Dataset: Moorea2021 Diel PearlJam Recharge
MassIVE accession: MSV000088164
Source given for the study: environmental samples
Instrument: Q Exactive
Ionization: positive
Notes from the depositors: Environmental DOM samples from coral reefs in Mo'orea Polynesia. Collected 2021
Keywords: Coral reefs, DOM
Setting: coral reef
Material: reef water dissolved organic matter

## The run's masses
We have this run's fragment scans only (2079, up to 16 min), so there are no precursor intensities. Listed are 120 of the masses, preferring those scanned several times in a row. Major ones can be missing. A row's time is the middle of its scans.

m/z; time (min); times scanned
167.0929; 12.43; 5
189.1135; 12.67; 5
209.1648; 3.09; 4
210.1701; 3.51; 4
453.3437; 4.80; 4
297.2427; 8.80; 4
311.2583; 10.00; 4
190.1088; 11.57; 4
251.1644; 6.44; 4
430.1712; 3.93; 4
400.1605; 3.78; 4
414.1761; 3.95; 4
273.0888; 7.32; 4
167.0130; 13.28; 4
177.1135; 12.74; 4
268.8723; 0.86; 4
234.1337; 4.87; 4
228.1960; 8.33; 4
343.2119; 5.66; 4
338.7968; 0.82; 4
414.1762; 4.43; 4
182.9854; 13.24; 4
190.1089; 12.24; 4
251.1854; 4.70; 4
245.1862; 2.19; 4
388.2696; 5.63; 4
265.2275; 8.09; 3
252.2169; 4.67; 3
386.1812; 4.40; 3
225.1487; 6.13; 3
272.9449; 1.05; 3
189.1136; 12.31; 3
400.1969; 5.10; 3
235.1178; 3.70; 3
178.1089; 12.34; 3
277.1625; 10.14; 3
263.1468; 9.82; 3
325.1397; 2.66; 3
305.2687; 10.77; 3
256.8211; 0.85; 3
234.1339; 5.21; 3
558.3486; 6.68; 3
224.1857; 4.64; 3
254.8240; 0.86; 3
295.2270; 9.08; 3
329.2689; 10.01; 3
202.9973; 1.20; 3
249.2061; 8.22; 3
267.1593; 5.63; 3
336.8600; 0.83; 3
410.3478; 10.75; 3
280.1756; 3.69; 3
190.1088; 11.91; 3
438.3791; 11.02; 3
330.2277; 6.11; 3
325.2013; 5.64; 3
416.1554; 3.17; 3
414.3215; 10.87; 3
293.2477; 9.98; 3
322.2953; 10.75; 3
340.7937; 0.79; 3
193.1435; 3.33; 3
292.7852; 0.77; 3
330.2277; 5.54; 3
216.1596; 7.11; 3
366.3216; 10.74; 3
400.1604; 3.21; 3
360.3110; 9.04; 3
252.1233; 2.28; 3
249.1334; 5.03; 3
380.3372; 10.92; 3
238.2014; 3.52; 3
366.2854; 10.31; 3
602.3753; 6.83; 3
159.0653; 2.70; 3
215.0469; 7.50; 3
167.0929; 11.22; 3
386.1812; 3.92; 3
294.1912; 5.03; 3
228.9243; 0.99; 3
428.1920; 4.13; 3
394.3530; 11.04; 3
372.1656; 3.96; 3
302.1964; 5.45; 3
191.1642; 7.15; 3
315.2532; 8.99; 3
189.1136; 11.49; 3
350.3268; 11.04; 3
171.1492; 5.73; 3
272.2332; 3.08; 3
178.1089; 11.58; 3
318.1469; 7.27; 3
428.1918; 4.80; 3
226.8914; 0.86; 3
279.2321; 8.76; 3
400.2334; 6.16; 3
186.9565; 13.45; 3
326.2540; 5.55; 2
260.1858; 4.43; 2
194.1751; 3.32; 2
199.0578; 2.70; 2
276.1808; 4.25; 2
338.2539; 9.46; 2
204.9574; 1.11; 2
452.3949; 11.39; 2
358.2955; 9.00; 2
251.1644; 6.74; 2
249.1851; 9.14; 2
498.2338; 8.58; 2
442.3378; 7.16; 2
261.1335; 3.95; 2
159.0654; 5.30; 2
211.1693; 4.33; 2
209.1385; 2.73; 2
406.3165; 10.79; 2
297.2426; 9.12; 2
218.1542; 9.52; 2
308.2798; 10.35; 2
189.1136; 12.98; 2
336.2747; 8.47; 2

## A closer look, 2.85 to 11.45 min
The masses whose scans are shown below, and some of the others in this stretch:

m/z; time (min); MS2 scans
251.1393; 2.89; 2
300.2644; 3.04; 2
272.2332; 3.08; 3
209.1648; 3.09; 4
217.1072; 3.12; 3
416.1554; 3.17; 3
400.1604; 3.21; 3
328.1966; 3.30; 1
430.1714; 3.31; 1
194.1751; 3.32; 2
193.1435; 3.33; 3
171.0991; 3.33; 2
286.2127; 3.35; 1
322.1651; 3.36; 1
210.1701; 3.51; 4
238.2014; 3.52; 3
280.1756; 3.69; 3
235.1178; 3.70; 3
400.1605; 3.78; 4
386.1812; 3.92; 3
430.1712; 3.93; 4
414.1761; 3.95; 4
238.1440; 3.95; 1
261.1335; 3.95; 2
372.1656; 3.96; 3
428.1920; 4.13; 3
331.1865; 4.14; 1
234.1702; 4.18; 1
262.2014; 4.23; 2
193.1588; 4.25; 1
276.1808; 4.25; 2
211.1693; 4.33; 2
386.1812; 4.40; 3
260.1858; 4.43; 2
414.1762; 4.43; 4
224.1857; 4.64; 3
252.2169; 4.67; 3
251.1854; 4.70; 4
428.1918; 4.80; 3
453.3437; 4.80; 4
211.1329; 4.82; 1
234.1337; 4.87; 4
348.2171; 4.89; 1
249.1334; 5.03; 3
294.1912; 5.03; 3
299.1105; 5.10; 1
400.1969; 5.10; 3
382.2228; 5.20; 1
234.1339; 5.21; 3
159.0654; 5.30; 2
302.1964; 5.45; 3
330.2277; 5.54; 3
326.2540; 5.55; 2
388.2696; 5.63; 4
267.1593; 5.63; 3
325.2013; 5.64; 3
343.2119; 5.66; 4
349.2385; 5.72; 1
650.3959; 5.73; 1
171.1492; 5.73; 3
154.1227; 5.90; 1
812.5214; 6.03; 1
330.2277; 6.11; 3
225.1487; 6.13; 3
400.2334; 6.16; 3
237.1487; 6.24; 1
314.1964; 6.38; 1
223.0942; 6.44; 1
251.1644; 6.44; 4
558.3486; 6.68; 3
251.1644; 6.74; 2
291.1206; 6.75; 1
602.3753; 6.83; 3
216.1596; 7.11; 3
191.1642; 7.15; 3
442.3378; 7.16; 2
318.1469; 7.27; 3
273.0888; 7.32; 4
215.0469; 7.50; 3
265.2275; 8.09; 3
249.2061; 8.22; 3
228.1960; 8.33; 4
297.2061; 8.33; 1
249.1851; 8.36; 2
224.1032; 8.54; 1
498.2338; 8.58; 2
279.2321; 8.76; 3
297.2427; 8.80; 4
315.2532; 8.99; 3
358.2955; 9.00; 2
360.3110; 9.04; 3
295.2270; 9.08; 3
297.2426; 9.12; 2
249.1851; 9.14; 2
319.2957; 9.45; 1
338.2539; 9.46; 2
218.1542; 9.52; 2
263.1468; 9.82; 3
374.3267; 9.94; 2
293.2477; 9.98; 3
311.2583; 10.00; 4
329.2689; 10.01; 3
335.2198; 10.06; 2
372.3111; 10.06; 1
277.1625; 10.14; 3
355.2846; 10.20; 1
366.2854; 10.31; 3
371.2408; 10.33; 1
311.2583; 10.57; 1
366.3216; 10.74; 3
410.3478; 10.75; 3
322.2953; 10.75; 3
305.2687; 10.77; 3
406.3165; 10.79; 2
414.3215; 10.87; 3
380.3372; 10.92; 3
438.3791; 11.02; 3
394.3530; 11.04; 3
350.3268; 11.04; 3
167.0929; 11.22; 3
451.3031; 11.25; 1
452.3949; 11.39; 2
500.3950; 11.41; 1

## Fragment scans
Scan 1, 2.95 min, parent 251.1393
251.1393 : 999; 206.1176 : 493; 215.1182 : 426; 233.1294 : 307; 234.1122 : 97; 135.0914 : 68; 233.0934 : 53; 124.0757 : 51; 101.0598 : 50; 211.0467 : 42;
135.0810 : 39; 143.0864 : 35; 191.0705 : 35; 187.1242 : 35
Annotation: Tentatively Cladosin C (major tautomer), CC(C)=C1NC(=O)C(C(=N)C=CCC(C)O)=C1O (C13H18N2O3, [M+H]+). A better scan would help confirm this. Confidence 0.58.
Candidates for C13H18N2O3 [M+H]+, with the chance of each: Cladosin C (major tautomer), CC(C)=C1NC(=O)C(C(=N)C=CCC(C)O)=C1O, p=58% | COc1cccc(CN2CCCC(C(=O)O)C2)n1, p=4% | other, p=38%
Peak assignments: 251.1393 = precursor | 234.1122 = C13H16NO3+ | 233.1294 = C13H17N2O2+ | 215.1182 = C13H15N2O+ | 206.1176 = C12H16NO2+ | 191.0705 = C11H11O3+ | 187.1242 = C12H15N2+ | 143.0864 = C11H11+ | 135.0914 = C8H11N2+ | 135.0810 = C9H11O+ | 124.0757 = C7H10NO+ | 101.0598 = C5H9O2+

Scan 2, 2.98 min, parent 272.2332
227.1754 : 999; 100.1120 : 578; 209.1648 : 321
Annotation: Tentative composition C14H30N3O2+. A better scan would help confirm this. Confidence 0.71.
Peak assignments: 227.1754 = C12H23N2O2+ | 209.1648 = C12H21N2O+ | 100.1120 = C6H14N+

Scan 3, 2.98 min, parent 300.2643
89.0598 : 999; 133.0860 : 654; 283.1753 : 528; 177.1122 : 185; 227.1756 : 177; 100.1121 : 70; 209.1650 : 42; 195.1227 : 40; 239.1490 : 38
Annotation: Fragments with one fitting formula: 100.1121 C6H14N+, 89.0598 C4H9O2+.

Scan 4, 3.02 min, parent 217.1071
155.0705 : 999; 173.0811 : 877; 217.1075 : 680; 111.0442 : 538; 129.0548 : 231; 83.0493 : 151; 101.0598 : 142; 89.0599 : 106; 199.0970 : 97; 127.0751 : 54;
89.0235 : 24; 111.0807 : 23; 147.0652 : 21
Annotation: Tentatively Lactone G (AA-DEG), O=C1CCCCC(=O)OCCOCCO1 or a related isomer (C10H16O5, [M+H]+). Confidence 0.62.
Candidates for C10H16O5 [M+H]+, with the chance of each: Lactone G (AA-DEG), O=C1CCCCC(=O)OCCOCCO1, p=43% | other, p=57%
Peak assignments: 217.1075 = precursor | 199.0970 = C10H15O4+ | 173.0811 = C8H13O4+ | 155.0705 = C8H11O3+ | 129.0548 = C6H9O3+ | 127.0751 = C7H11O2+ | 111.0442 = C6H7O2+ | 101.0598 = C5H9O2+ | 89.0599 = C4H9O2+ | 83.0493 = C5H7O+

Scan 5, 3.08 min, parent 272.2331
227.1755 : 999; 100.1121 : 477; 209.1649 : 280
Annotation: Tentative composition C14H30N3O2+. A better scan would help confirm this. Confidence 0.73.
Peak assignments: 227.1755 = C12H23N2O2+ | 209.1649 = C12H21N2O+ | 100.1121 = C6H14N+

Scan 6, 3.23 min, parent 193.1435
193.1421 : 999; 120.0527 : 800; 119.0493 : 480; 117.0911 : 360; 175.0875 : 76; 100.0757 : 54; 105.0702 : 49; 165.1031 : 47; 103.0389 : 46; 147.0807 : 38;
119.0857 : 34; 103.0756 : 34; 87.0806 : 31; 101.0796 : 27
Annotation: Fragments with one fitting formula: 117.0911 C6H13O2+.

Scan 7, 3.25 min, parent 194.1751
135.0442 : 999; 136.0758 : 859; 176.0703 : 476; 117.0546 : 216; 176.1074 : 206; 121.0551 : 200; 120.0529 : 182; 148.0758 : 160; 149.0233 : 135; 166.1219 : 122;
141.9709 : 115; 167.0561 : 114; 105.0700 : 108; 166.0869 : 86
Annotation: Not annotated.

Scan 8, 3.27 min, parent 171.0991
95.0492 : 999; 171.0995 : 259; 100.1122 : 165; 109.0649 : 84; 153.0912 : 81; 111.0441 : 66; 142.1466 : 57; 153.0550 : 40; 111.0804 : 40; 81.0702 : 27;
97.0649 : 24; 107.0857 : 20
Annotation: The ion is C7H16NaO3+. This ion alone may not settle the call.

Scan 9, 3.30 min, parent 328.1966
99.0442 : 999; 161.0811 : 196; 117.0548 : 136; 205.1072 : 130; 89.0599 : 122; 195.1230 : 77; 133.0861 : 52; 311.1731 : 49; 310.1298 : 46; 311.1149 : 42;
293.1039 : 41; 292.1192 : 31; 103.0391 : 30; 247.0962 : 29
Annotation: C13H30NO8+; most likely C13H26O8 as [M+NH4]+. No structure assigned. Confidence 0.98.
Peak assignments: 195.1230 = C8H19O5+ | 161.0811 = C7H13O4+ | 133.0861 = C6H13O3+ | 117.0548 = C5H9O3+ | 99.0442 = C5H7O2+ | 89.0599 = C4H9O2+

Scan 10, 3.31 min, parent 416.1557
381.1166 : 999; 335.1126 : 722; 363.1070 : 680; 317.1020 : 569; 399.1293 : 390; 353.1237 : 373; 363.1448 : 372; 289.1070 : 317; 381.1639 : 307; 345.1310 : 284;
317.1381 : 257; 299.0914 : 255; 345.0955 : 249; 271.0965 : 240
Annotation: C18H26NO10+; most likely C18H22O10 as [M+NH4]+. No structure assigned. Confidence 0.98.
Peak assignments: 399.1293 = C18H23O10+ | 363.1070 = C18H19O8+ | 353.1237 = C17H21O8+ | 335.1126 = C17H19O7+ | 317.1020 = C17H17O6+ | 299.0914 = C17H15O5+ | 289.1070 = C16H17O5+ | 271.0965 = C16H15O4+

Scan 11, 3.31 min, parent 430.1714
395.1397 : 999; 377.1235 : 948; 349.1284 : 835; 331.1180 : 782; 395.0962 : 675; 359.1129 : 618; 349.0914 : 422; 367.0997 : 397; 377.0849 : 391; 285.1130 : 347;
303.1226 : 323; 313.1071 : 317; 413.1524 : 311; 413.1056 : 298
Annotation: C19H28NO10+; most likely C19H24O10 as [M+NH4]+. No structure assigned. Confidence 0.98.
Peak assignments: 377.1235 = C19H21O8+ | 359.1129 = C19H19O7+ | 349.1284 = C18H21O7+ | 349.0914 = C17H17O8+ | 331.1180 = C18H19O6+ | 313.1071 = C18H17O5+ | 303.1226 = C17H19O5+ | 285.1130 = C17H17O4+

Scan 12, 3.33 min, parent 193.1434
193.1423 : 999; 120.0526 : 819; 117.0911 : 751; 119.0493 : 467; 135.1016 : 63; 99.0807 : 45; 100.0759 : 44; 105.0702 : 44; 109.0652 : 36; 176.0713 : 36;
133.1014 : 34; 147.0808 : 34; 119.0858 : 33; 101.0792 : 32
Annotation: C9H21O4+; most likely C9H20O4 as [M+H]+. No structure assigned.

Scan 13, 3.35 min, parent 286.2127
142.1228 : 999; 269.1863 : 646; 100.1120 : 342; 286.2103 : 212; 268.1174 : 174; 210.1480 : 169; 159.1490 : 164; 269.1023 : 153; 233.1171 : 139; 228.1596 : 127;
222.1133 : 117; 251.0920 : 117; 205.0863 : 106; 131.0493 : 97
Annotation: C14H28N3O3+; most likely C14H27N3O3 as [M+H]+. No structure assigned. Confidence 0.83.
Peak assignments: 286.2103 = precursor | 269.1863 = C14H25N2O3+ | 228.1596 = C12H22NO3+ | 159.1490 = C8H19N2O+ | 142.1228 = C8H16NO+ | 131.0493 = C9H7O+ | 100.1120 = C6H14N+

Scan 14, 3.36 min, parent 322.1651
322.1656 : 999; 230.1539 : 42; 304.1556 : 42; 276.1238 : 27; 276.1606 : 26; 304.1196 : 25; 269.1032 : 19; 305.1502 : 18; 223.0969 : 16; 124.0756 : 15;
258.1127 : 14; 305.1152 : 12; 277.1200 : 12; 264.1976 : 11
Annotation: C17H24NO5+; most likely C17H23NO5 as [M+H]+. No structure assigned. Confidence 0.84.
Peak assignments: 322.1656 = precursor | 304.1556 = C17H22NO4+ | 276.1606 = C16H22NO3+ | 276.1238 = C15H18NO4+ | 258.1127 = C15H16NO3+ | 230.1539 = C15H20NO+ | 223.0969 = C12H15O4+ | 124.0756 = C7H10NO+

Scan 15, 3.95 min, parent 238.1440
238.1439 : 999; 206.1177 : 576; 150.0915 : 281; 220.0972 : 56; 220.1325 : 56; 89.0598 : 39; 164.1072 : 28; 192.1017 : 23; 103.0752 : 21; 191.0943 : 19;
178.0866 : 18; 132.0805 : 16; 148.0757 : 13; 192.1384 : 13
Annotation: The ion is C13H20NO3+. Confidence 0.99.
Peak assignments: 238.1439 = precursor | 206.1177 = C12H16NO2+ | 164.1072 = C10H14NO+ | 150.0915 = C9H12NO+

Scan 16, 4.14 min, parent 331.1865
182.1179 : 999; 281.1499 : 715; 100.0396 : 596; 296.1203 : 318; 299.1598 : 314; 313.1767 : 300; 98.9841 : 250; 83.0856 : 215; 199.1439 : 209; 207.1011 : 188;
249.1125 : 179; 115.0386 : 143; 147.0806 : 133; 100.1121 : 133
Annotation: C15H27N2O6+; most likely C15H26N2O6 as [M+H]+. No structure assigned. Confidence 0.97.
Peak assignments: 313.1767 = C15H25N2O5+ | 299.1598 = C14H23N2O5+ | 281.1499 = C14H21N2O4+ | 249.1125 = C14H17O4+ | 207.1011 = C12H15O3+ | 199.1439 = C10H19N2O2+ | 182.1179 = C10H16NO2+ | 147.0806 = C10H11O+ | 115.0386 = C5H7O3+ | 100.1121 = C6H14N+ | 100.0396 = C4H6NO2+ | 83.0856 = C6H11+

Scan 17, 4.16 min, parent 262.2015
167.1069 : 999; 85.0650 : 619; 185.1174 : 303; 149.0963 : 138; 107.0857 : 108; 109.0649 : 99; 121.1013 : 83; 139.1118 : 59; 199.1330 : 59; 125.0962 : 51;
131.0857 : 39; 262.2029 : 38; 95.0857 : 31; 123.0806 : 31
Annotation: C13H28NO4+; most likely C13H24O4 as [M+NH4]+. No structure assigned. Confidence 0.79.
Peak assignments: 262.2029 = precursor | 199.1330 = C11H19O3+ | 185.1174 = C10H17O3+ | 167.1069 = C10H15O2+ | 149.0963 = C10H13O+ | 139.1118 = C9H15O+ | 125.0962 = C8H13O+ | 121.1013 = C9H13+ | 109.0649 = C7H9O+ | 107.0857 = C8H11+ | 85.0650 = C5H9O+

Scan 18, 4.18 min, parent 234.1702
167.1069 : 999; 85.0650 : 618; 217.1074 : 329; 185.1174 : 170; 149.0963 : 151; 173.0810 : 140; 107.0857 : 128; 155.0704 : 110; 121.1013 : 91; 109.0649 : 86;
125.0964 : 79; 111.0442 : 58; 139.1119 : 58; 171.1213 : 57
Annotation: C11H24NO4+; most likely C11H20O4 as [M+NH4]+. No structure assigned. Confidence 0.99.
Peak assignments: 185.1174 = C10H17O3+ | 167.1069 = C10H15O2+ | 149.0963 = C10H13O+ | 139.1119 = C9H15O+ | 125.0964 = C8H13O+ | 121.1013 = C9H13+ | 111.0442 = C6H7O2+ | 109.0649 = C7H9O+ | 107.0857 = C8H11+ | 85.0650 = C5H9O+

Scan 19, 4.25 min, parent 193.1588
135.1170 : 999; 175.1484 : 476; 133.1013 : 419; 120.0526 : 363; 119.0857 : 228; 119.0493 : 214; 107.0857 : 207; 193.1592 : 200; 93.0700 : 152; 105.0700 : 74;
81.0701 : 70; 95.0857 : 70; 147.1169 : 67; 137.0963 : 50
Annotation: C13H21O+; most likely C13H20O as [M+H]+. No structure assigned. Confidence 0.76.
Candidates for C13H20O [M+H]+, with the chance of each: 1-(3-methyl-6-prop-1-en-2-ylcyclohex-2-en-1-yl)propan-2-one, C=C(C)C1CCC(C)=CC1CC(C)=O, p=8% | CC(=O)CCC1=C(C)C=CCC1(C)C, p=8% | other, p=84%
Peak assignments: 193.1592 = precursor | 175.1484 = C13H19+ | 147.1169 = C11H15+ | 137.0963 = C9H13O+ | 135.1170 = C10H15+ | 133.1013 = C10H13+ | 119.0857 = C9H11+ | 107.0857 = C8H11+ | 105.0700 = C8H9+ | 95.0857 = C7H11+ | 93.0700 = C7H9+ | 81.0701 = C6H9+

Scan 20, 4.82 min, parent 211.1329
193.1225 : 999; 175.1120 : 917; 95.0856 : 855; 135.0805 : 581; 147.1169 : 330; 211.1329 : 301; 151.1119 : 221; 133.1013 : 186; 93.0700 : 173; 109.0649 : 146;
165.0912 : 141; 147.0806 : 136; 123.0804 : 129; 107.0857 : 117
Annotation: Level 3: related to the [M+H]+ ion of Methyl jasmonate, CCC=CCC1C(=O)CCC1CC(=O)OC, with -CH2 (-14.0157 Da). That gives C12H18O3 ([M+H]+). The formula is firmer than the structure.
Peak assignments: 211.1329 = precursor | 193.1225 = C12H17O2+ | 175.1120 = C12H15O+ | 165.0912 = C10H13O2+ | 151.1119 = C10H15O+ | 147.1169 = C11H15+ | 135.0805 = C9H11O+ | 133.1013 = C10H13+ | 123.0804 = C8H11O+ | 109.0649 = C7H9O+ | 107.0857 = C8H11+ | 95.0856 = C7H11+ | 93.0700 = C7H9+

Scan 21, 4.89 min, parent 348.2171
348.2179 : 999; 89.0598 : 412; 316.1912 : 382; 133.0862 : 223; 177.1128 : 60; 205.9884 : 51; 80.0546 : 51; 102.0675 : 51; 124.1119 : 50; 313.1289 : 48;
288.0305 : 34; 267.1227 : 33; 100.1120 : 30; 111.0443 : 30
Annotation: The ion is C20H30NO4+. Confidence 0.99.
Peak assignments: 348.2179 = precursor | 316.1912 = C19H26NO3+ | 124.1119 = C8H14N+ | 111.0443 = C6H7O2+ | 100.1120 = C6H14N+

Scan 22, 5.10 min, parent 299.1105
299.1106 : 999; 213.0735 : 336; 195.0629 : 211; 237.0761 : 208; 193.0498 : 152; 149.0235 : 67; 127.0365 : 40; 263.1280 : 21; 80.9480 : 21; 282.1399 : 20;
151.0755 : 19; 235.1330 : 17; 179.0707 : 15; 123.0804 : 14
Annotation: C12H20NaO7+; most likely C12H20O7 as [M+Na]+. No structure assigned. Confidence 0.99.
Candidates for C12H20O7 [M+Na]+, with the chance of each: 3R-[3R-(3R-Hydroxybutyryloxy)-butyryloxy)buteric acid, CC(O)CC(=O)OC(C)CC(=O)OC(C)CC(=O)O, p=16% | other, p=84%
Peak assignments: 299.1106 = precursor | 213.0735 = C8H14NaO5+ | 195.0629 = C8H12NaO4+ | 193.0498 = C10H9O4+ | 179.0707 = C10H11O3+ | 151.0755 = C9H11O2+ | 149.0235 = C8H5O3+ | 127.0365 = C4H8NaO3+ | 123.0804 = C8H11O+

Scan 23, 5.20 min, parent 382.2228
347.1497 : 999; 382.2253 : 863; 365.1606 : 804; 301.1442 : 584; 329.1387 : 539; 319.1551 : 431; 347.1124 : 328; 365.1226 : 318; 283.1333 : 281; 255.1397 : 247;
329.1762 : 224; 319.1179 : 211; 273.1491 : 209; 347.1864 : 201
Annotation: Mass differences fit H2O + NH3 to 347.1864.

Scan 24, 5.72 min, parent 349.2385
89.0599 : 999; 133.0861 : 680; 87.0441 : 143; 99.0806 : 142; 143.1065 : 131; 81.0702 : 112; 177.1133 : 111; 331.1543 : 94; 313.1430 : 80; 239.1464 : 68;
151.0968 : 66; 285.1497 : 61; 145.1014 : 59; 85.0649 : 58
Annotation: Tentative composition C21H33O4+. Confidence 0.72.
Peak assignments: 151.0968 = C6H15O4+ | 145.1014 = C11H13+ | 143.1065 = C8H15O2+ | 99.0806 = C6H11O+ | 87.0441 = C4H7O2+ | 85.0649 = C5H9O+ | 81.0702 = C6H9+

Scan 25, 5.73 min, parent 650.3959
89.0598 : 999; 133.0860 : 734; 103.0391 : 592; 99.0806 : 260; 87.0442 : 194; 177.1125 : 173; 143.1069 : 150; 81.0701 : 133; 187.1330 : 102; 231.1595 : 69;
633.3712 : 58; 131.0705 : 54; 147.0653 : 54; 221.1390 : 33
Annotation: C28H60NO15+; most likely C28H56O15 as [M+NH4]+. No structure assigned. Confidence 0.96.
Peak assignments: 633.3712 = C28H57O15+ | 231.1595 = C12H23O4+ | 187.1330 = C10H19O3+ | 177.1125 = C8H17O4+ | 147.0653 = C6H11O4+ | 143.1069 = C8H15O2+ | 133.0860 = C6H13O3+ | 131.0705 = C6H11O3+ | 103.0391 = C4H7O3+ | 99.0806 = C6H11O+ | 89.0598 = C4H9O2+ | 87.0442 = C4H7O2+ | 81.0701 = C6H9+

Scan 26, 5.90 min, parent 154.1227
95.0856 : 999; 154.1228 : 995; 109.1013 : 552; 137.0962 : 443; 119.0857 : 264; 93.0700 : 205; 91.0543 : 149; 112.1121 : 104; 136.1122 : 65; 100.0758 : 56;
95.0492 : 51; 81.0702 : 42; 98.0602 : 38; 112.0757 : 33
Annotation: The ion is C9H16NO+. Confidence 1.00.
Peak assignments: 154.1228 = precursor | 137.0962 = C9H13O+ | 136.1122 = C9H14N+ | 119.0857 = C9H11+ | 112.1121 = C7H14N+ | 109.1013 = C8H13+ | 100.0758 = C5H10NO+ | 95.0856 = C7H11+ | 95.0492 = C6H7O+ | 93.0700 = C7H9+ | 91.0543 = C7H7+ | 81.0702 = C6H9+

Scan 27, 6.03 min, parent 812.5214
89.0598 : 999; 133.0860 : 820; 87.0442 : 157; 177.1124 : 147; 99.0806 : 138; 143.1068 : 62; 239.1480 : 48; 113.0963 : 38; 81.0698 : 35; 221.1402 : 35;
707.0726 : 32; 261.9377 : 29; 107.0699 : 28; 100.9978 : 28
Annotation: C36H78NO18+; most likely C36H74O18 as [M+NH4]+. No structure assigned. Confidence 0.91. Class: Organooxygen compounds.
Peak assignments: 177.1124 = C8H17O4+ | 143.1068 = C8H15O2+ | 133.0860 = C6H13O3+ | 99.0806 = C6H11O+ | 89.0598 = C4H9O2+ | 87.0442 = C4H7O2+

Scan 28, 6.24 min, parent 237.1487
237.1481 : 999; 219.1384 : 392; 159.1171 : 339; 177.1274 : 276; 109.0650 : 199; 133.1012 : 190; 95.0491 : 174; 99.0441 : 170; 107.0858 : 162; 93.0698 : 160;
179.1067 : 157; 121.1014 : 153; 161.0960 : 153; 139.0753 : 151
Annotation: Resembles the [M+H-2H2O]+ spectrum of Dihydroartemisinin (CC1CCC2C(C)C(O)OC3OC4(C)CCC1C32OO4, m/z 249.1485); the precursor differs by -C. Ion formula C14H21O3+. Treat the relationship as a lead only.
Peak assignments: 237.1481 = precursor | 219.1384 = C14H19O2+ | 179.1067 = C11H15O2+ | 177.1274 = C12H17O+ | 161.0960 = C11H13O+ | 159.1171 = C12H15+ | 139.0753 = C8H11O2+ | 133.1012 = C10H13+ | 121.1014 = C9H13+ | 109.0650 = C7H9O+ | 107.0858 = C8H11+ | 95.0491 = C6H7O+ | 93.0698 = C7H9+

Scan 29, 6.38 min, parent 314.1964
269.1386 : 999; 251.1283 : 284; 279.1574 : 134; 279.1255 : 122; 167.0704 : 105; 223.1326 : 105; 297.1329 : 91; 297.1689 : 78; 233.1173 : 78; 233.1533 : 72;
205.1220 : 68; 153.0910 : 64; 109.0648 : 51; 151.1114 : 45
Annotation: C16H28NO5+; most likely C16H24O5 as [M+NH4]+. No structure assigned. Confidence 0.92.
Peak assignments: 269.1386 = C14H21O5+ | 251.1283 = C14H19O4+ | 233.1533 = C15H21O2+ | 233.1173 = C14H17O3+ | 223.1326 = C13H19O3+ | 205.1220 = C13H17O2+ | 167.0704 = C9H11O3+ | 153.0910 = C9H13O2+ | 151.1114 = C10H15O+ | 109.0648 = C7H9O+

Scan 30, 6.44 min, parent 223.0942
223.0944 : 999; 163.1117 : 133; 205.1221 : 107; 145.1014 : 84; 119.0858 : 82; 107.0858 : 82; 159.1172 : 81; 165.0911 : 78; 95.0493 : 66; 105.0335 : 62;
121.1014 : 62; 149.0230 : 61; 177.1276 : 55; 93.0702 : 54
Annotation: C10H16NaO4+; most likely C10H16O4 as [M+Na]+. No structure assigned. Confidence 0.72.
Peak assignments: 223.0944 = precursor | 165.0911 = C10H13O2+ | 121.1014 = C9H13+ | 119.0858 = C9H11+ | 107.0858 = C8H11+ | 105.0335 = C7H5O+ | 95.0493 = C6H7O+ | 93.0702 = C7H9+

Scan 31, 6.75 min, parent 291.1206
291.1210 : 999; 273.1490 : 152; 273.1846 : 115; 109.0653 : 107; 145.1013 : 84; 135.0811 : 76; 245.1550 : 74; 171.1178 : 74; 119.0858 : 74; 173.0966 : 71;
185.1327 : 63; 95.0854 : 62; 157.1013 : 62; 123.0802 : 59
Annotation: Tentative composition C14H20NaO5+. Confidence 0.61.
Peak assignments: 291.1210 = precursor | 173.0966 = C12H13O+ | 171.1178 = C13H15+ | 157.1013 = C12H13+ | 145.1013 = C11H13+ | 135.0811 = C9H11O+ | 123.0802 = C8H11O+ | 119.0858 = C9H11+ | 109.0653 = C7H9O+ | 95.0854 = C7H11+

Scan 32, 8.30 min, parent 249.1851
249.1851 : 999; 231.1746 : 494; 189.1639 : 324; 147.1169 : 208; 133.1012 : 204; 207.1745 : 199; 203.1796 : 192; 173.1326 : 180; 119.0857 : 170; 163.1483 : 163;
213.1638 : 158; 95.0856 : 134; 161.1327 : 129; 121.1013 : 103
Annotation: The ion is C16H25O2+. A better scan would help confirm this. Confidence 0.98.
Peak assignments: 249.1851 = precursor | 231.1746 = C16H23O+ | 213.1638 = C16H21+ | 207.1745 = C14H23O+ | 203.1796 = C15H23+ | 189.1639 = C14H21+ | 173.1326 = C13H17+ | 163.1483 = C12H19+ | 161.1327 = C12H17+ | 147.1169 = C11H15+ | 133.1012 = C10H13+ | 121.1013 = C9H13+ | 119.0857 = C9H11+ | 95.0856 = C7H11+

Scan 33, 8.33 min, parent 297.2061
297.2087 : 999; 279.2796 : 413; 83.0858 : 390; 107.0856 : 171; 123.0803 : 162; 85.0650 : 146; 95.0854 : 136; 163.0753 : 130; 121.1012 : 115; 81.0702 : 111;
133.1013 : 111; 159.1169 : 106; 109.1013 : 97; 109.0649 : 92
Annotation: Fragments with one fitting formula: 133.1013 C10H13+, 123.0803 C8H11O+, 121.1012 C9H13+, 109.1013 C8H13+, 109.0649 C7H9O+, 107.0856 C8H11+, 95.0854 C7H11+, 85.0650 C5H9O+, 83.0858 C6H11+, 81.0702 C6H9+.

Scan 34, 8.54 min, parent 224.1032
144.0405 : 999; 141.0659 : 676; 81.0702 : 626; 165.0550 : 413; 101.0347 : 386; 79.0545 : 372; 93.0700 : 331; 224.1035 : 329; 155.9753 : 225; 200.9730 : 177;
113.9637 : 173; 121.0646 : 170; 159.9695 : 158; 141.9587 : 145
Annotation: C10H14N3O3+; most likely C10H13N3O3 as [M+H]+. No structure assigned. Confidence 0.81.
Peak assignments: 224.1035 = precursor | 165.0550 = C9H9O3+ | 144.0405 = C4H6N3O3+ | 141.0659 = C6H9N2O2+ | 121.0646 = C8H9O+ | 101.0347 = C3H5N2O2+ | 93.0700 = C7H9+ | 81.0702 = C6H9+ | 79.0545 = C6H7+

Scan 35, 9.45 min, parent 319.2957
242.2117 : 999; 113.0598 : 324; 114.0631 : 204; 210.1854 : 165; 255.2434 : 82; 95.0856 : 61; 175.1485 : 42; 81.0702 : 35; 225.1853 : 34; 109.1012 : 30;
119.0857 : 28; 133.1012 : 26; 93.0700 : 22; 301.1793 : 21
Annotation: Fragments with one fitting formula: 113.0598 C6H9O2+, 95.0856 C7H11+.

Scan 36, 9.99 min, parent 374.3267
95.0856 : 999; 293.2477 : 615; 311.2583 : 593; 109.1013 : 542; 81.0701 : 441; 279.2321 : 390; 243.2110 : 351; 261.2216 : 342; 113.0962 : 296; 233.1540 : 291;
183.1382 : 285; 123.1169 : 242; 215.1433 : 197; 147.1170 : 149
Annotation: Formula candidates: C21H44NO4+ 0.67. If right, neutral C21H40O4, [M+NH4]+. Assuming C21H44NO4+: assigned ions: 311.2583 C19H35O3+, 293.2477 C19H33O2+, 279.2321 C18H31O2+, 261.2216 C18H29O+, 243.2110 C18H27+, 183.1382 C11H19O2+, 147.1170 C11H15+, 123.1169 C9H15+, 113.0962 C7H13O+, 109.1013 C8H13+, 95.0856 C7H11+, 81.0701 C6H9+.

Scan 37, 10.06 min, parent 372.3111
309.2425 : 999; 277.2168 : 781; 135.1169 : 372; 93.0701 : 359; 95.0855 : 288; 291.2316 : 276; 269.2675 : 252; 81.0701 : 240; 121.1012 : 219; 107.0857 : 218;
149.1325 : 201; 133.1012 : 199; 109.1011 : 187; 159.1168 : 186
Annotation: Tentative composition C21H42NO4+. Confidence 0.86.
Peak assignments: 309.2425 = C19H33O3+ | 291.2316 = C19H31O2+ | 277.2168 = C18H29O2+ | 159.1168 = C12H15+ | 149.1325 = C11H17+ | 135.1169 = C10H15+ | 133.1012 = C10H13+ | 121.1012 = C9H13+ | 109.1011 = C8H13+ | 107.0857 = C8H11+ | 95.0855 = C7H11+ | 93.0701 = C7H9+ | 81.0701 = C6H9+

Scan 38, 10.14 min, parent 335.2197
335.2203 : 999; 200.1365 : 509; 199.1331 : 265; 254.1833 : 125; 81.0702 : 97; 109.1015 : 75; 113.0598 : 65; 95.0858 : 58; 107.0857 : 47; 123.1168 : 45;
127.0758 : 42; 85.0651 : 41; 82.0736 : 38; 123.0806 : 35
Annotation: Tentative composition C20H31O4+.

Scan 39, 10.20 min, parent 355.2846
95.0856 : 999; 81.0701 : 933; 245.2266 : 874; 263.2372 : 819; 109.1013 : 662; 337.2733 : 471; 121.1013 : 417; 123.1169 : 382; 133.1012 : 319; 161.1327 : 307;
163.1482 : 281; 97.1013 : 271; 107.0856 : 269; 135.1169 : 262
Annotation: C21H39O4+; most likely C21H38O4 as [M+H]+. No structure assigned. Confidence 0.95.
Peak assignments: 337.2733 = C21H37O3+ | 263.2372 = C18H31O+ | 245.2266 = C18H29+ | 163.1482 = C12H19+ | 161.1327 = C12H17+ | 135.1169 = C10H15+ | 133.1012 = C10H13+ | 123.1169 = C9H15+ | 121.1013 = C9H13+ | 109.1013 = C8H13+ | 107.0856 = C8H11+ | 97.1013 = C7H13+ | 95.0856 = C7H11+ | 81.0701 = C6H9+

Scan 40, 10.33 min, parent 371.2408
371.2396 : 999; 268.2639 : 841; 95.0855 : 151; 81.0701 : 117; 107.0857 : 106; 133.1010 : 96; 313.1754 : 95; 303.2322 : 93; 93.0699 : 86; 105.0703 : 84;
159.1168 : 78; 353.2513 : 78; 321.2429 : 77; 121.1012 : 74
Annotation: Fragments with one fitting formula: 159.1168 C12H15+, 133.1010 C10H13+, 121.1012 C9H13+, 107.0857 C8H11+, 105.0703 C8H9+, 95.0855 C7H11+, 93.0699 C7H9+, 81.0701 C6H9+.

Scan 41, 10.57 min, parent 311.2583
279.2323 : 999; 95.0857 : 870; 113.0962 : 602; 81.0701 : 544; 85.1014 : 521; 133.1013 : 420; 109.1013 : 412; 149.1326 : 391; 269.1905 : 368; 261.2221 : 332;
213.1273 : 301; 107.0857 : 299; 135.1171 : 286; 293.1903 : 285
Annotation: Tentatively the lipid FA 18:2;O methyl ester (C19H34O3, [M+H]+). Confidence 0.57.
Peak assignments: 279.2323 = C18H31O2+ | 261.2221 = C18H29O+ | 149.1326 = C11H17+ | 135.1171 = C10H15+ | 133.1013 = C10H13+ | 113.0962 = C7H13O+ | 109.1013 = C8H13+ | 107.0857 = C8H11+ | 95.0857 = C7H11+ | 85.1014 = C6H13+ | 81.0701 = C6H9+

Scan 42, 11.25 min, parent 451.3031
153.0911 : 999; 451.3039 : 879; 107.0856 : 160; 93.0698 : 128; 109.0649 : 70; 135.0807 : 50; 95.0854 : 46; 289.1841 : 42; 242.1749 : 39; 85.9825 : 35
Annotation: Tentative composition C24H44NaO6+. This ion alone may not settle the call. Confidence 0.67.
Peak assignments: 451.3039 = precursor | 153.0911 = C9H13O2+ | 135.0807 = C9H11O+ | 109.0649 = C7H9O+ | 107.0856 = C8H11+ | 95.0854 = C7H11+ | 93.0698 = C7H9+

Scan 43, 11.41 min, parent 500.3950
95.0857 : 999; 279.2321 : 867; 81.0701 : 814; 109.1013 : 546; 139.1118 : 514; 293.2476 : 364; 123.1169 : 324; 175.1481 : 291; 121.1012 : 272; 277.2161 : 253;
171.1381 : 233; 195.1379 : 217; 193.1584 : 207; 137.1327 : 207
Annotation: Tentative composition C28H54NO6+. Confidence 0.66.
Peak assignments: 293.2476 = C19H33O2+ | 279.2321 = C18H31O2+ | 195.1379 = C12H19O2+ | 193.1584 = C13H21O+ | 175.1481 = C13H19+ | 171.1381 = C10H19O2+ | 139.1118 = C9H15O+ | 137.1327 = C10H17+ | 123.1169 = C9H15+ | 121.1012 = C9H13+ | 109.1013 = C8H13+ | 95.0857 = C7H11+ | 81.0701 = C6H9+

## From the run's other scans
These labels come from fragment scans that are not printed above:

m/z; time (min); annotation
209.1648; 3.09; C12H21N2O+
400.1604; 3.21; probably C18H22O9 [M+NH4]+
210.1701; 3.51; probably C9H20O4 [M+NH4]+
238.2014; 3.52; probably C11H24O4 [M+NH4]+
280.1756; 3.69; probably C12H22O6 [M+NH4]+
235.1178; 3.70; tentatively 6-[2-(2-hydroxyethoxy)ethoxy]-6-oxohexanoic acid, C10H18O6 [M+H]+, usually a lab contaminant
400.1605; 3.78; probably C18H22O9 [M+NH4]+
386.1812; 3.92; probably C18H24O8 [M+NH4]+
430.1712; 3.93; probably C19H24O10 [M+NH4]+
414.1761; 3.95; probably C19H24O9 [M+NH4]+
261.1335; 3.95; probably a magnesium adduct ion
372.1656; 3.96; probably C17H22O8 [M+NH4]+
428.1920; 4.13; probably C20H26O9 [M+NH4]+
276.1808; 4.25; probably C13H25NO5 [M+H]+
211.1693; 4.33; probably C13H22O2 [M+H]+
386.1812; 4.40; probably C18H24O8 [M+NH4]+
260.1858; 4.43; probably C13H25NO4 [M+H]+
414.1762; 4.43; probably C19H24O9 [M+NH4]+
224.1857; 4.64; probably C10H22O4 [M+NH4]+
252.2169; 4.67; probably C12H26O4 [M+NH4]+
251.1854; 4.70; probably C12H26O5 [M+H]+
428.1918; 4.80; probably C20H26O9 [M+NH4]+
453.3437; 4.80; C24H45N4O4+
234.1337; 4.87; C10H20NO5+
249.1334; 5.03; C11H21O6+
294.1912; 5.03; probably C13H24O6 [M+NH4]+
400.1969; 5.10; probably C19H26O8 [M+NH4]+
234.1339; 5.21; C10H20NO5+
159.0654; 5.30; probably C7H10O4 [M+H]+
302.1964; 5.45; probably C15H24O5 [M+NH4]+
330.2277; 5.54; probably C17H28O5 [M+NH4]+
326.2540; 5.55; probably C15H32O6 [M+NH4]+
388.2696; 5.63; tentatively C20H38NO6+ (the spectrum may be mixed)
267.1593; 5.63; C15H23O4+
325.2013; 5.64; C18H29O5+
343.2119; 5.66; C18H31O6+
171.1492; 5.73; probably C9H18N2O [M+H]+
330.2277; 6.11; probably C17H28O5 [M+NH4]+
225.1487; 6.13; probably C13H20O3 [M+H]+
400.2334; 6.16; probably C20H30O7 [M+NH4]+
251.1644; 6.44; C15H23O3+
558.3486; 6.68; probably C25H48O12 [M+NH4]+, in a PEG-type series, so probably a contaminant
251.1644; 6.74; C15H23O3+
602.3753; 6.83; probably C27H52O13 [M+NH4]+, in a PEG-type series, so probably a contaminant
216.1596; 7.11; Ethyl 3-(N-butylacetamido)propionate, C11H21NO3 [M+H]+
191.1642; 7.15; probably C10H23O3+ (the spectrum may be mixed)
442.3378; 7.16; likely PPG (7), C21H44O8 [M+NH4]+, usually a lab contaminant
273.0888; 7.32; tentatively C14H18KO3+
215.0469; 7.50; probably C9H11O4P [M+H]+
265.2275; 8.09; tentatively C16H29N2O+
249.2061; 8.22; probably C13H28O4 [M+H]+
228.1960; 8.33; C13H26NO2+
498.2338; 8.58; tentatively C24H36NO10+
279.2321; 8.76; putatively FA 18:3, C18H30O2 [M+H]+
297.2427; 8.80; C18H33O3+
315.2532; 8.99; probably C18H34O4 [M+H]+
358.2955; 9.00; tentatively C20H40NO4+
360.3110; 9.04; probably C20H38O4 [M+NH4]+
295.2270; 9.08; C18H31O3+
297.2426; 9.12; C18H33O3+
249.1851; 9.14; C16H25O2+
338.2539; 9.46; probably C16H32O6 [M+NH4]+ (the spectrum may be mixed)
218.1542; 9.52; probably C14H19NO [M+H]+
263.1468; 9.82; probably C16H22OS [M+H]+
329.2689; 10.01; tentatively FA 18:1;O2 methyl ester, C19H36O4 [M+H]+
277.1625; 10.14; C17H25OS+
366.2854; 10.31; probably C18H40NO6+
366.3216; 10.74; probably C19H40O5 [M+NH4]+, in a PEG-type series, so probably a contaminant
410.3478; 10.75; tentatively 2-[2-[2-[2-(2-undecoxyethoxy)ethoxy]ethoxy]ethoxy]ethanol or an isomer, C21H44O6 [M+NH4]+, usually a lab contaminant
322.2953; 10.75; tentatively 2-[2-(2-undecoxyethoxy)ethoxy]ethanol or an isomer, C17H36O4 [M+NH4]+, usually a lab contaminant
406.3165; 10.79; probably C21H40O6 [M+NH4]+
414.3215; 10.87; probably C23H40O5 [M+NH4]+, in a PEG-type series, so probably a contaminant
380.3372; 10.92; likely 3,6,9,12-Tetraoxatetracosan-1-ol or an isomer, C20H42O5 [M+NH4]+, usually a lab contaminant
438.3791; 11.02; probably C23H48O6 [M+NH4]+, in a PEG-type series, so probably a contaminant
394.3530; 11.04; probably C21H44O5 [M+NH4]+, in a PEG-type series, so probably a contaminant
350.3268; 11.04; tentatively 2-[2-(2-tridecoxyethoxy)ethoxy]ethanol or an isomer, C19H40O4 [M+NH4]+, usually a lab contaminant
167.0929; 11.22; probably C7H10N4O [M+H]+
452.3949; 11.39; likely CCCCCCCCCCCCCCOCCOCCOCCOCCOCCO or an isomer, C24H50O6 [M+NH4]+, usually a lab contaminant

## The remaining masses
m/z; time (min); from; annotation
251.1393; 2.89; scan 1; tentatively Cladosin C (major tautomer), C13H18N2O3 [M+H]+
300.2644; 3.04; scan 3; unknown
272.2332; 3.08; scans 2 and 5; tentatively C14H30N3O2+
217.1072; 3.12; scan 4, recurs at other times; tentatively Lactone G (AA-DEG) or an isomer, C10H16O5 [M+H]+, usually a lab contaminant (perhaps background, or a peak's tail)
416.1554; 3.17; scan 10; probably C18H22O10 [M+NH4]+
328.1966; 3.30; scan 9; probably C13H26O8 [M+NH4]+
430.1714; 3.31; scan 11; probably C19H24O10 [M+NH4]+
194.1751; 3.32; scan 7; unknown
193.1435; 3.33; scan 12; probably C9H20O4 [M+H]+
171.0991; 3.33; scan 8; probably C7H16NaO3+
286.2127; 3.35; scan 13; probably C14H27N3O3 [M+H]+
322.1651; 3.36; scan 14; probably C17H23NO5 [M+H]+
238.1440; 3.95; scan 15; C13H20NO3+
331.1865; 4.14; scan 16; probably C15H26N2O6 [M+H]+
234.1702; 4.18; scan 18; probably C11H20O4 [M+NH4]+
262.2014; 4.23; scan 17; probably C13H24O4 [M+NH4]+
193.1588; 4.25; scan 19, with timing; probably [M+H-H2O]+ of the molecule that gives 211.1693 (C13H22O2)
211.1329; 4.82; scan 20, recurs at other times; probably C12H18O3 [M+H]+ (perhaps background, or a peak's tail)
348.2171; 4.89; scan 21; C20H30NO4+
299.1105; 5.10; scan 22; probably C12H20O7 [M+Na]+
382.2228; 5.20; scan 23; unknown
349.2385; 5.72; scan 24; tentatively C21H33O4+
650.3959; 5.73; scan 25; probably C28H56O15 [M+NH4]+
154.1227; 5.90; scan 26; C9H16NO+
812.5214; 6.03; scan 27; probably C36H74O18 [M+NH4]+, in a PEG-type series, so probably a contaminant
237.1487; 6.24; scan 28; C14H21O3+
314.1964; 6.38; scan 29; probably C16H24O5 [M+NH4]+
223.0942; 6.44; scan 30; probably C10H16O4 [M+Na]+
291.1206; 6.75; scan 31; tentatively C14H20NaO5+
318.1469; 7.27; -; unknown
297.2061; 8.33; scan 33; unknown
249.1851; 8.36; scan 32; probably C16H25O2+
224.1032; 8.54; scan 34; probably C10H13N3O3 [M+H]+
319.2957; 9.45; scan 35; unknown
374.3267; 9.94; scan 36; unknown
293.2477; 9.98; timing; probably [M+H-2H2O]+ of the molecule that gives 329.2689 (tentatively FA 18:1;O2 methyl ester)
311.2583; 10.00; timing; probably [M+H-H2O]+ of the molecule that gives 329.2689 (tentatively FA 18:1;O2 methyl ester)
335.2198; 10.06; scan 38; tentatively C20H31O4+
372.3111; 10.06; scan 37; tentatively C21H42NO4+
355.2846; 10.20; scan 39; probably C21H38O4 [M+H]+
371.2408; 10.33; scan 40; unknown
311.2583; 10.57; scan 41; tentatively FA 18:2;O methyl ester, C19H34O3 [M+H]+
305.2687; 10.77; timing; probably [M+H]+ of the molecule that gives 322.2953 (tentatively 2-[2-(2-undecoxyethoxy)ethoxy]ethanol or an isomer), usually a lab contaminant
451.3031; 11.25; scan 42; tentatively C24H44NaO6+
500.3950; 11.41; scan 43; tentatively C28H54NO6+

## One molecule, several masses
- At 4.33 min, 2 masses probably come from one molecule, C13H22O2: 211.1693 [M+H]+ and 193.1588 [M+H-H2O]+.
- At 10.01 min, 3 masses probably come from one molecule, tentatively FA 18:1;O2 methyl ester (C19H36O4): 329.2689 [M+H]+, 311.2583 [M+H-H2O]+ and 293.2477 [M+H-2H2O]+.
- At 10.75 min, 2 masses probably come from one molecule, tentatively 2-[2-(2-undecoxyethoxy)ethoxy]ethanol or an isomer (C17H36O4), usually a lab contaminant: 322.2953 [M+NH4]+ and 305.2687 [M+H]+.